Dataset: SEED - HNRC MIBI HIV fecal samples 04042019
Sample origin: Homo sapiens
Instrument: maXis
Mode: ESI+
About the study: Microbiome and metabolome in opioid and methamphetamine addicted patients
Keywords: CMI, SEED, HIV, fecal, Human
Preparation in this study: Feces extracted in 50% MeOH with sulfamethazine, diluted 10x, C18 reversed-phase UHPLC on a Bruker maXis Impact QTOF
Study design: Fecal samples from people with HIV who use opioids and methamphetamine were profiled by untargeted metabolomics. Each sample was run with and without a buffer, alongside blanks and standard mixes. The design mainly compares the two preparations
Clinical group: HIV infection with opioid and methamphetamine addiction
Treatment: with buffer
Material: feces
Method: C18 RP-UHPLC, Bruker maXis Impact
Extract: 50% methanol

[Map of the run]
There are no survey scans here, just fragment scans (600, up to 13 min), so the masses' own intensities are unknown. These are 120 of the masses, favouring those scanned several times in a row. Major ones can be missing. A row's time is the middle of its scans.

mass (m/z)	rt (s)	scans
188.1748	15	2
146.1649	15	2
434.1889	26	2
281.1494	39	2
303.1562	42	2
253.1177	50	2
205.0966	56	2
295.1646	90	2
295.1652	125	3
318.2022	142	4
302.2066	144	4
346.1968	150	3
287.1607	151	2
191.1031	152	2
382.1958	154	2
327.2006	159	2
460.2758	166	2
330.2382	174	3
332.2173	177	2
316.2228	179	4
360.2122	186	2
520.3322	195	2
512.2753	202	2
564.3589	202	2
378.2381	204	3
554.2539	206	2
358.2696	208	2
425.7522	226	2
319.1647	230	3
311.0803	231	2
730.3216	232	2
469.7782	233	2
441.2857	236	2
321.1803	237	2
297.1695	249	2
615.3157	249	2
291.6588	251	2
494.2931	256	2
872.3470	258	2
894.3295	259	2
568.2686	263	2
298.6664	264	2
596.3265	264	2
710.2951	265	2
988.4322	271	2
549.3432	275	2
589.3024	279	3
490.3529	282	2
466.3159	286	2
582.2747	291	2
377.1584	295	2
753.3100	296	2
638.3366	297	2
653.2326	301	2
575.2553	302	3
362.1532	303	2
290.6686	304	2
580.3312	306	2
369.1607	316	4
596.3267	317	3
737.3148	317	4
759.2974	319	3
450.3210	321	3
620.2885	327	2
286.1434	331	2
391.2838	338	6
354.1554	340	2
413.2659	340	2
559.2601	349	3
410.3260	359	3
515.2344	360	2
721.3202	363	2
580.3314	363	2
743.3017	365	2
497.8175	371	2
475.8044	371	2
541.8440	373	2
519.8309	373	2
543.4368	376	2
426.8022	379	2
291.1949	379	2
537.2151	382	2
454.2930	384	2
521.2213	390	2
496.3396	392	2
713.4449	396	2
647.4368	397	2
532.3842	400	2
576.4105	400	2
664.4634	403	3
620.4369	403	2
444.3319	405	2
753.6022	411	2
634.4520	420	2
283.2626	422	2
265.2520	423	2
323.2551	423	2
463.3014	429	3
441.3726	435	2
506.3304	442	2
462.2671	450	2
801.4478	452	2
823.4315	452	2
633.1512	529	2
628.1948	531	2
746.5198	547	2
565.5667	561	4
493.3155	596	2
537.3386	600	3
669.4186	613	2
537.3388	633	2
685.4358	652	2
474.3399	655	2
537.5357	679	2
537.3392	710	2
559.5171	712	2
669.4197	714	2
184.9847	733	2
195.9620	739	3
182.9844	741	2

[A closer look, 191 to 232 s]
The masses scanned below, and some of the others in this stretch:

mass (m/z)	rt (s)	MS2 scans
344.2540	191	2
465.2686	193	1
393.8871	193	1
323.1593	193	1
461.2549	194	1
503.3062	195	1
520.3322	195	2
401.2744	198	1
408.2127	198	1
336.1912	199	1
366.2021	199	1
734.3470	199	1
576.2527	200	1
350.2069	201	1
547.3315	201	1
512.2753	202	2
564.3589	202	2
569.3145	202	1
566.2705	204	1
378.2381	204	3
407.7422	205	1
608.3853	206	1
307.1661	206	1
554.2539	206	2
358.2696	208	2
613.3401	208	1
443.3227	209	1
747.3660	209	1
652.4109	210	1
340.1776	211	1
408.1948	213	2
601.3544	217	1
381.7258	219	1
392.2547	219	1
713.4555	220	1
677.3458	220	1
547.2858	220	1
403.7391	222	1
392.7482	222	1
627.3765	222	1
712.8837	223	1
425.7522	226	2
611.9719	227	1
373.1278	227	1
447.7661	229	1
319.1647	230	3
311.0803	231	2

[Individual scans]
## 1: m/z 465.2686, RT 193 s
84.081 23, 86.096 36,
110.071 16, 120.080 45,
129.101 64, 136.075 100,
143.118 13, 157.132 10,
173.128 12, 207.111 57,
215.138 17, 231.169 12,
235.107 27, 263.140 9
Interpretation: By mass alone: 173.128 C8H17N2O2+, 110.071 C5H8N3+, 86.096 C5H12N+, 84.081 C5H10N+. Commonly read as 110.071 (histidine immonium), 86.096 (leucine or isoleucine immonium), 84.081 (lysine or pipecolate immonium), though other structures fit.

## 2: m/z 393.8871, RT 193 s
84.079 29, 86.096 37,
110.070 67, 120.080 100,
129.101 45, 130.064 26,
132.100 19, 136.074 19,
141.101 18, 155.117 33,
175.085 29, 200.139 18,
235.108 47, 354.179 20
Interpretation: By mass alone: 155.117 C8H15N2O+, 130.064 C9H8N+, 110.070 C5H8N3+, 86.096 C5H12N+. Commonly read as 130.064 (indole methylene), 110.070 (histidine immonium), 86.096 (leucine or isoleucine immonium), though other structures fit.

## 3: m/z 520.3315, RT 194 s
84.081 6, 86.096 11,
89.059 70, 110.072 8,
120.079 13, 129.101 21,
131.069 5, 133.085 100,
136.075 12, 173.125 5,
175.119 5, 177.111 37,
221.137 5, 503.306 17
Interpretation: Composition C22H50NO12+; not identified further. (p = 0.96). Likely class: Organooxygen compounds.
Fragment ions:
  503.306: C22H47O12+
  221.137: C10H21O5+
  177.111: C8H17O4+
  133.085: C6H13O3+
  131.069: C6H11O3+
  89.059: C4H9O2+

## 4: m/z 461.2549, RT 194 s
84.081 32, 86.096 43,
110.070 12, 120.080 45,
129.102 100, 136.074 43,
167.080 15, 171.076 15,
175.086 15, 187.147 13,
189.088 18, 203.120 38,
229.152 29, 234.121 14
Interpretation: By mass alone: 129.102 C6H13N2O+, 86.096 C5H12N+, 84.081 C5H10N+. Commonly read as 86.096 (leucine or isoleucine immonium), 84.081 (lysine or pipecolate immonium), though other structures fit.

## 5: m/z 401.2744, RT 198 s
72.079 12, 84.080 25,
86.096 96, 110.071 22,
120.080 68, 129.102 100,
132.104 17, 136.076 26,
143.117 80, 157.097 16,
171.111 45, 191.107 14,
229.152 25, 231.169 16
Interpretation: C19H37N4O5+; most likely C19H36N4O5 as [M+H]+. No structure assigned. (p = 0.94).
Fragment ions:
  231.169: C11H23N2O3+
  191.107: C12H15O2+
  171.111: C8H15N2O2+
  157.097: C7H13N2O2+
  143.117: C7H15N2O+
  136.076: C8H10NO+
  129.102: C6H13N2O+
  110.071: C5H8N3+
  86.096: C5H12N+
  84.080: C5H10N+

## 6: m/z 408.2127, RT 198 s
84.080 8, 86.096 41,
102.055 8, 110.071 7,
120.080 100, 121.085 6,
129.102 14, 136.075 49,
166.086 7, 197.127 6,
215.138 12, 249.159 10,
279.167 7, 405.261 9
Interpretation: C20H30N3O6+; most likely C20H29N3O6 as [M+H]+. No structure assigned. (p = 0.71).
Fragment ions:
  249.159: C14H21N2O2+
  215.138: C10H19N2O3+
  197.127: C10H17N2O2+
  166.086: C9H12NO2+
  136.075: C8H10NO+
  129.102: C6H13N2O+
  110.071: C5H8N3+
  102.055: C4H8NO2+
  86.096: C5H12N+
  84.080: C5H10N+

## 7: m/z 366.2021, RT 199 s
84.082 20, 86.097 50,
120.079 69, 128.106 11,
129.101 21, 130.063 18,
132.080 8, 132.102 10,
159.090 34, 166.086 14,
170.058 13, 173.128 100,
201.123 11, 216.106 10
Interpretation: By mass alone: 173.128 C8H17N2O2+, 166.086 C9H12NO2+, 132.102 C6H14NO2+, 132.080 C9H10N+, 86.097 C5H12N+. Commonly read as 86.097 (leucine or isoleucine immonium), though other structures fit.

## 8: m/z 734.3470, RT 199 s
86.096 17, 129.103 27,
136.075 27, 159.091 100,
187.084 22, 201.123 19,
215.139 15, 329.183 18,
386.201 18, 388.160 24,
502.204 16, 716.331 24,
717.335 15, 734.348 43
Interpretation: By mass alone: 159.091 C10H11N2+, 86.096 C5H12N+. Commonly read as 159.091 (tryptophan immonium), 86.096 (leucine or isoleucine immonium), though other structures fit.

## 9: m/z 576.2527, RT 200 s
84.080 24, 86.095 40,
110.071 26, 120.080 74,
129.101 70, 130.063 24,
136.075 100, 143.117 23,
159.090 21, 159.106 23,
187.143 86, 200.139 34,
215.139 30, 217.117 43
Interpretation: By mass alone: 136.075 C8H10NO+, 110.071 C5H8N3+, 84.080 C5H10N+. Commonly read as 136.075 (tyrosine immonium), 110.071 (histidine immonium), 84.080 (lysine or pipecolate immonium), though other structures fit.

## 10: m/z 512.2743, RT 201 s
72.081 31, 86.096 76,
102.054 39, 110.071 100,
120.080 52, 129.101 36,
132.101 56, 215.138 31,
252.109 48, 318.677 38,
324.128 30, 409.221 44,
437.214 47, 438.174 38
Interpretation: By mass alone: 132.101 C6H14NO2+, 110.071 C5H8N3+, 102.054 C4H8NO2+, 86.096 C5H12N+, 72.081 C4H10N+. Commonly read as 110.071 (histidine immonium), 86.096 (leucine or isoleucine immonium), though other structures fit.

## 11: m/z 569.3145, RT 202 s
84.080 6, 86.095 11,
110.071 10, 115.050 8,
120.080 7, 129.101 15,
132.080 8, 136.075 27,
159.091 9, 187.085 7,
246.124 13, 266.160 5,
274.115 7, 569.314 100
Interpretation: By mass alone: 159.091 C10H11N2+, 136.075 C8H10NO+, 132.080 C9H10N+, 115.050 C4H7N2O2+, 86.095 C5H12N+, 84.080 C5H10N+. Commonly read as 159.091 (tryptophan immonium), 136.075 (tyrosine immonium), 86.095 (leucine or isoleucine immonium), though other structures fit.

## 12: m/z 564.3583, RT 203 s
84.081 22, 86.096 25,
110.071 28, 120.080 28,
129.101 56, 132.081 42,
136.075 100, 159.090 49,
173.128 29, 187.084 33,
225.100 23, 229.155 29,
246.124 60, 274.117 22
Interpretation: Ion formula probably C24H54NO13+. A better scan would help confirm this. (p = 0.75).
Fragment ions:
  246.124: C15H18O3+•
  225.100: C11H15NO4+•

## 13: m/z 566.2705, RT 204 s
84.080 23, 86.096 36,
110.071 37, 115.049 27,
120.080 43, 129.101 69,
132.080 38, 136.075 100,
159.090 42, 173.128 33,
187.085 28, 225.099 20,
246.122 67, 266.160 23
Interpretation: By mass alone: 173.128 C8H17N2O2+, 136.075 C8H10NO+, 132.080 C9H10N+, 86.096 C5H12N+, 84.080 C5H10N+. Commonly read as 136.075 (tyrosine immonium), 86.096 (leucine or isoleucine immonium), 84.080 (lysine or pipecolate immonium), though other structures fit.

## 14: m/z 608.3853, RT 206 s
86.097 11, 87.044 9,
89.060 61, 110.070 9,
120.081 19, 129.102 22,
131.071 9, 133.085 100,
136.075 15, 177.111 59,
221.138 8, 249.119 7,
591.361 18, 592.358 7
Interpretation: HO-PEG13-OH, OCCOCCOCCOCCOCCOCCOCCOCCOCCOCCOCCOCCOCCO; C26H54O14, [M+NH4]+. No standard was run. (p = 0.93). Likely class: Organooxygen compounds.
Ranked candidates for C26H54O14 [M+NH4]+:
  HO-PEG13-OH, OCCOCCOCCOCCOCCOCCOCCOCCOCCOCCOCCOCCOCCO (0.93)
  other (0.07)
Fragment ions:
  221.138: C10H21O5+ from *CCOCCOCCOCCOCCO
  177.111: C8H17O4+ from *CCOCCOCCOCCO
  133.085: C6H13O3+ from *CCOCCOCCO
  131.071: C6H11O3+
  89.060: C4H9O2+ from *CCOCCO
  87.044: C4H7O2+

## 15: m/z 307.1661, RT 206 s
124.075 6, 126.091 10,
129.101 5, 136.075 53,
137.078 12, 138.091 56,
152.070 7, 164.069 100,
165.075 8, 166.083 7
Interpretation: Composition C16H23N2O4+; not identified further. (p = 0.99).
Fragment ions:
  164.069: C9H10NO2+
  152.070: C8H10NO2+
  138.091: C8H12NO+
  136.075: C8H10NO+
  129.101: C6H13N2O+
  126.091: C7H12NO+
  124.075: C7H10NO+

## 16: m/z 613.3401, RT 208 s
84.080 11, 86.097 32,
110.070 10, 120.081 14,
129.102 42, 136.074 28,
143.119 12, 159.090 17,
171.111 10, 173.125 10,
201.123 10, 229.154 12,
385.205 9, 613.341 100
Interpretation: Elutes with scan 14, and the two masses fit one molecule, C26H54O14, as [M+NH4]+ there and [M+Na]+ here. Without that clue: By mass alone: 129.102 C6H13N2O+, 84.080 C5H10N+. Commonly read as 84.080 (lysine or pipecolate immonium), though other structures fit.

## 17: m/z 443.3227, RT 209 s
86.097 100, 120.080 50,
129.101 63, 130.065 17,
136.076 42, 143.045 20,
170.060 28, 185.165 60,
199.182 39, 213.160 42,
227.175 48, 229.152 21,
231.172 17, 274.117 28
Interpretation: C22H43N4O5+; most likely C22H42N4O5 as [M+H]+. No structure assigned. (p = 0.85). Likely class: Polypeptides.
Fragment ions:
  231.172: C14H21N3+•
  227.175: C12H23N2O2+
  213.160: C11H21N2O2+
  185.165: C10H21N2O+
  170.060: C11H8NO+
  143.045: C5H7N2O3+
  136.076: C8H10NO+
  130.065: C9H8N+
  129.101: C6H13N2O+
  86.097: C5H12N+

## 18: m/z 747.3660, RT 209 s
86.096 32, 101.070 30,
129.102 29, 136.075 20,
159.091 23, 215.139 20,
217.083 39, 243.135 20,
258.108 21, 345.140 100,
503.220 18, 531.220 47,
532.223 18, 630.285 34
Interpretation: By mass alone: 159.091 C10H11N2+, 129.102 C6H13N2O+, 101.070 C4H9N2O+, 86.096 C5H12N+. Commonly read as 159.091 (tryptophan immonium), 86.096 (leucine or isoleucine immonium), though other structures fit.

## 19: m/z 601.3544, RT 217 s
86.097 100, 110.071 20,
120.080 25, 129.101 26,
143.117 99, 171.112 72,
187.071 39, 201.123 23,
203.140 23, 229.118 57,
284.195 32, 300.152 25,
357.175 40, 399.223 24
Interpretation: C27H49N6O9+; most likely C27H48N6O9 as [M+H]+. No structure assigned. (p = 0.73).
Fragment ions:
  399.223: C18H31N4O6+
  357.175: C15H25N4O6+
  284.195: C14H26N3O3+
  201.123: C9H17N2O3+
  187.071: C7H11N2O4+
  171.112: C8H15N2O2+
  143.117: C7H15N2O+
  110.071: C5H8N3+
  86.097: C5H12N+

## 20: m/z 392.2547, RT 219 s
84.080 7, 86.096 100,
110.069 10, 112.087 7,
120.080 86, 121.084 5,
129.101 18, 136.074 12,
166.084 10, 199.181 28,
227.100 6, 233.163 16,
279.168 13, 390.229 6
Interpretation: By mass alone: 86.096 C5H12N+, 84.080 C5H10N+. Commonly read as 86.096 (leucine or isoleucine immonium), though other structures fit.

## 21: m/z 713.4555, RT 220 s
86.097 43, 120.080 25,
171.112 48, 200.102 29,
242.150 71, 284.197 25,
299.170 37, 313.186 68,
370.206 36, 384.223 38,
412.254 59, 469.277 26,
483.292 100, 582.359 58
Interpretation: C33H61N8O9+; most likely C33H60N8O9 as [M+H]+. No structure assigned. (p = 0.96). Likely class: Carboxylic acids and derivatives.
Fragment ions:
  284.197: C14H26N3O3+
  242.150: C11H20N3O3+
  200.102: C8H14N3O3+
  171.112: C8H15N2O2+
  86.097: C5H12N+

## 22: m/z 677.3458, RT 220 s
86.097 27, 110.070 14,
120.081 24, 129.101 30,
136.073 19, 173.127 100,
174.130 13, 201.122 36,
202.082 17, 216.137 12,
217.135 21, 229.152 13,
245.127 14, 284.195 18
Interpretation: By mass alone: 110.070 C5H8N3+, 86.097 C5H12N+. Commonly read as 86.097 (leucine or isoleucine immonium), though other structures fit.

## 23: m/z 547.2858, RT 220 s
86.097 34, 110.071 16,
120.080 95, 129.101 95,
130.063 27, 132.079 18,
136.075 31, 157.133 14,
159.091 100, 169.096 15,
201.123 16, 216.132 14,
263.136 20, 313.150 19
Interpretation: By mass alone: 159.091 C10H11N2+, 157.133 C8H17N2O+, 110.071 C5H8N3+. Commonly read as 159.091 (tryptophan immonium), 110.071 (histidine immonium), though other structures fit.

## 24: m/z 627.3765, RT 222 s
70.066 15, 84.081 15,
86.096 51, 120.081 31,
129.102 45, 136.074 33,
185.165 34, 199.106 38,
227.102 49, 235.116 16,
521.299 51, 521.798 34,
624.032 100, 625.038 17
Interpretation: By mass alone: 129.102 C6H13N2O+, 86.096 C5H12N+, 84.081 C5H10N+. Commonly read as 86.096 (leucine or isoleucine immonium), though other structures fit.

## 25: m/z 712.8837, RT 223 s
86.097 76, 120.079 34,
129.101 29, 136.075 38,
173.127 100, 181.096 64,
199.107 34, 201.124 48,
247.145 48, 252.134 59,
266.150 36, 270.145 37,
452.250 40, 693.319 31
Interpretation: By mass alone: 86.097 C5H12N+. Commonly read as 86.097 (leucine or isoleucine immonium), though other structures fit.

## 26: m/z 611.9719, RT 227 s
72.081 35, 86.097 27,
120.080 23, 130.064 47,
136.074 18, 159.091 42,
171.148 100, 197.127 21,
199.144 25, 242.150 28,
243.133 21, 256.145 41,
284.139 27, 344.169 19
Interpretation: By mass alone: 159.091 C10H11N2+, 130.064 C9H8N+, 86.097 C5H12N+, 72.081 C4H10N+. Commonly read as 159.091 (tryptophan immonium), 130.064 (indole methylene), 86.097 (leucine or isoleucine immonium), though other structures fit.

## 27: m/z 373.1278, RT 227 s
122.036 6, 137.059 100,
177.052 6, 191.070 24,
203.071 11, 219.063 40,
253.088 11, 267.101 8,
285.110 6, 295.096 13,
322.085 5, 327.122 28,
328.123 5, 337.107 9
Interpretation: C20H21O7+; most likely C20H20O7 as [M+H]+. No structure assigned. (p = 0.82).
Fragment ions:
  327.122: C19H19O5+
  295.096: C18H15O4+
  285.110: C17H17O4+
  267.101: C17H15O3+
  191.070: C11H11O3+
  137.059: C8H9O2+

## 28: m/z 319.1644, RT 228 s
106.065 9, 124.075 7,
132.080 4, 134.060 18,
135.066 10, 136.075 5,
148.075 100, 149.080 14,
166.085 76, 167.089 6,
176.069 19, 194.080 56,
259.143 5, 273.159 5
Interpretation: C17H23N2O4+; most likely C17H22N2O4 as [M+H]+. No structure assigned. (p = 0.88).
Fragment ions:
  273.159: C16H21N2O2+
  259.143: C15H19N2O2+
  194.080: C10H12NO3+
  176.069: C10H10NO2+
  166.085: C9H12NO2+
  148.075: C9H10NO+
  136.075: C8H10NO+
  134.060: C8H8NO+
  132.080: C9H10N+
  124.075: C7H10NO+
  106.065: C7H8N+

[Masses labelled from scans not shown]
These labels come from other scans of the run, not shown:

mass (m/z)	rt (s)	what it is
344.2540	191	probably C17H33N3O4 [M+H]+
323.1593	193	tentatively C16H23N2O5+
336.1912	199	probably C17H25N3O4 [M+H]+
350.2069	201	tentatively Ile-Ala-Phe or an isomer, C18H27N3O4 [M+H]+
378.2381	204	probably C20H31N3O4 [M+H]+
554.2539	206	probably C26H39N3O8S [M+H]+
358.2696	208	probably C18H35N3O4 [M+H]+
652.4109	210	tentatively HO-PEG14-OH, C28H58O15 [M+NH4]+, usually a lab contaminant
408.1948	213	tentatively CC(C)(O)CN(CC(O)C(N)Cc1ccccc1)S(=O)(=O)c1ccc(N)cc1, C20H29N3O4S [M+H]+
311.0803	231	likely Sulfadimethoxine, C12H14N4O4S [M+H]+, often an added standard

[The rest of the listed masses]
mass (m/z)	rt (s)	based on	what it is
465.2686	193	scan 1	unknown
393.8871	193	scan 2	unknown
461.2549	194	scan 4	unknown
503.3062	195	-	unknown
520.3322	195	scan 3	C22H50NO12+
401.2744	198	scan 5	probably C19H36N4O5 [M+H]+
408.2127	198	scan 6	probably C20H29N3O6 [M+H]+
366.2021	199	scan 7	unknown
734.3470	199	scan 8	unknown
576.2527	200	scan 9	unknown
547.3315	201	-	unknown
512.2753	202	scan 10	unknown
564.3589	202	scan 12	tentatively C24H54NO13+
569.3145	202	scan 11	unknown
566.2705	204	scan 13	unknown
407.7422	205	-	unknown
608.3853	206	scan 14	HO-PEG13-OH, C26H54O14 [M+NH4]+, usually a lab contaminant
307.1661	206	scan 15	C16H23N2O4+
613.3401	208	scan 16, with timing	probably [M+Na]+ of the molecule that gives 608.3853 (HO-PEG13-OH), usually a lab contaminant
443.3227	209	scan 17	probably C22H42N4O5 [M+H]+
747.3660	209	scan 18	unknown
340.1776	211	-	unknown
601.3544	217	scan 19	probably C27H48N6O9 [M+H]+
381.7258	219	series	probably an ethoxylated polymer, in a series 44.026 Da apart in neutral mass
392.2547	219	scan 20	unknown
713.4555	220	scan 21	probably C33H60N8O9 [M+H]+
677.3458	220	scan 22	unknown
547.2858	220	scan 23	unknown
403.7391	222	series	probably an ethoxylated polymer, in a series 44.026 Da apart in neutral mass
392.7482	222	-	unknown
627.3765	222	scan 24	unknown
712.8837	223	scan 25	unknown
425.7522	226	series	probably an ethoxylated polymer, in a series 44.026 Da apart in neutral mass
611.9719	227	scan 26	unknown
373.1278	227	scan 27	probably C20H20O7 [M+H]+
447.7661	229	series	probably an ethoxylated polymer, in a series 44.026 Da apart in neutral mass
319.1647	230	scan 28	probably C17H22N2O4 [M+H]+

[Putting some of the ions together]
- At 206 s, 2 masses probably come from one molecule, HO-PEG13-OH (C26H54O14), usually a lab contaminant: 608.3853 [M+NH4]+ and 613.3401 [M+Na]+.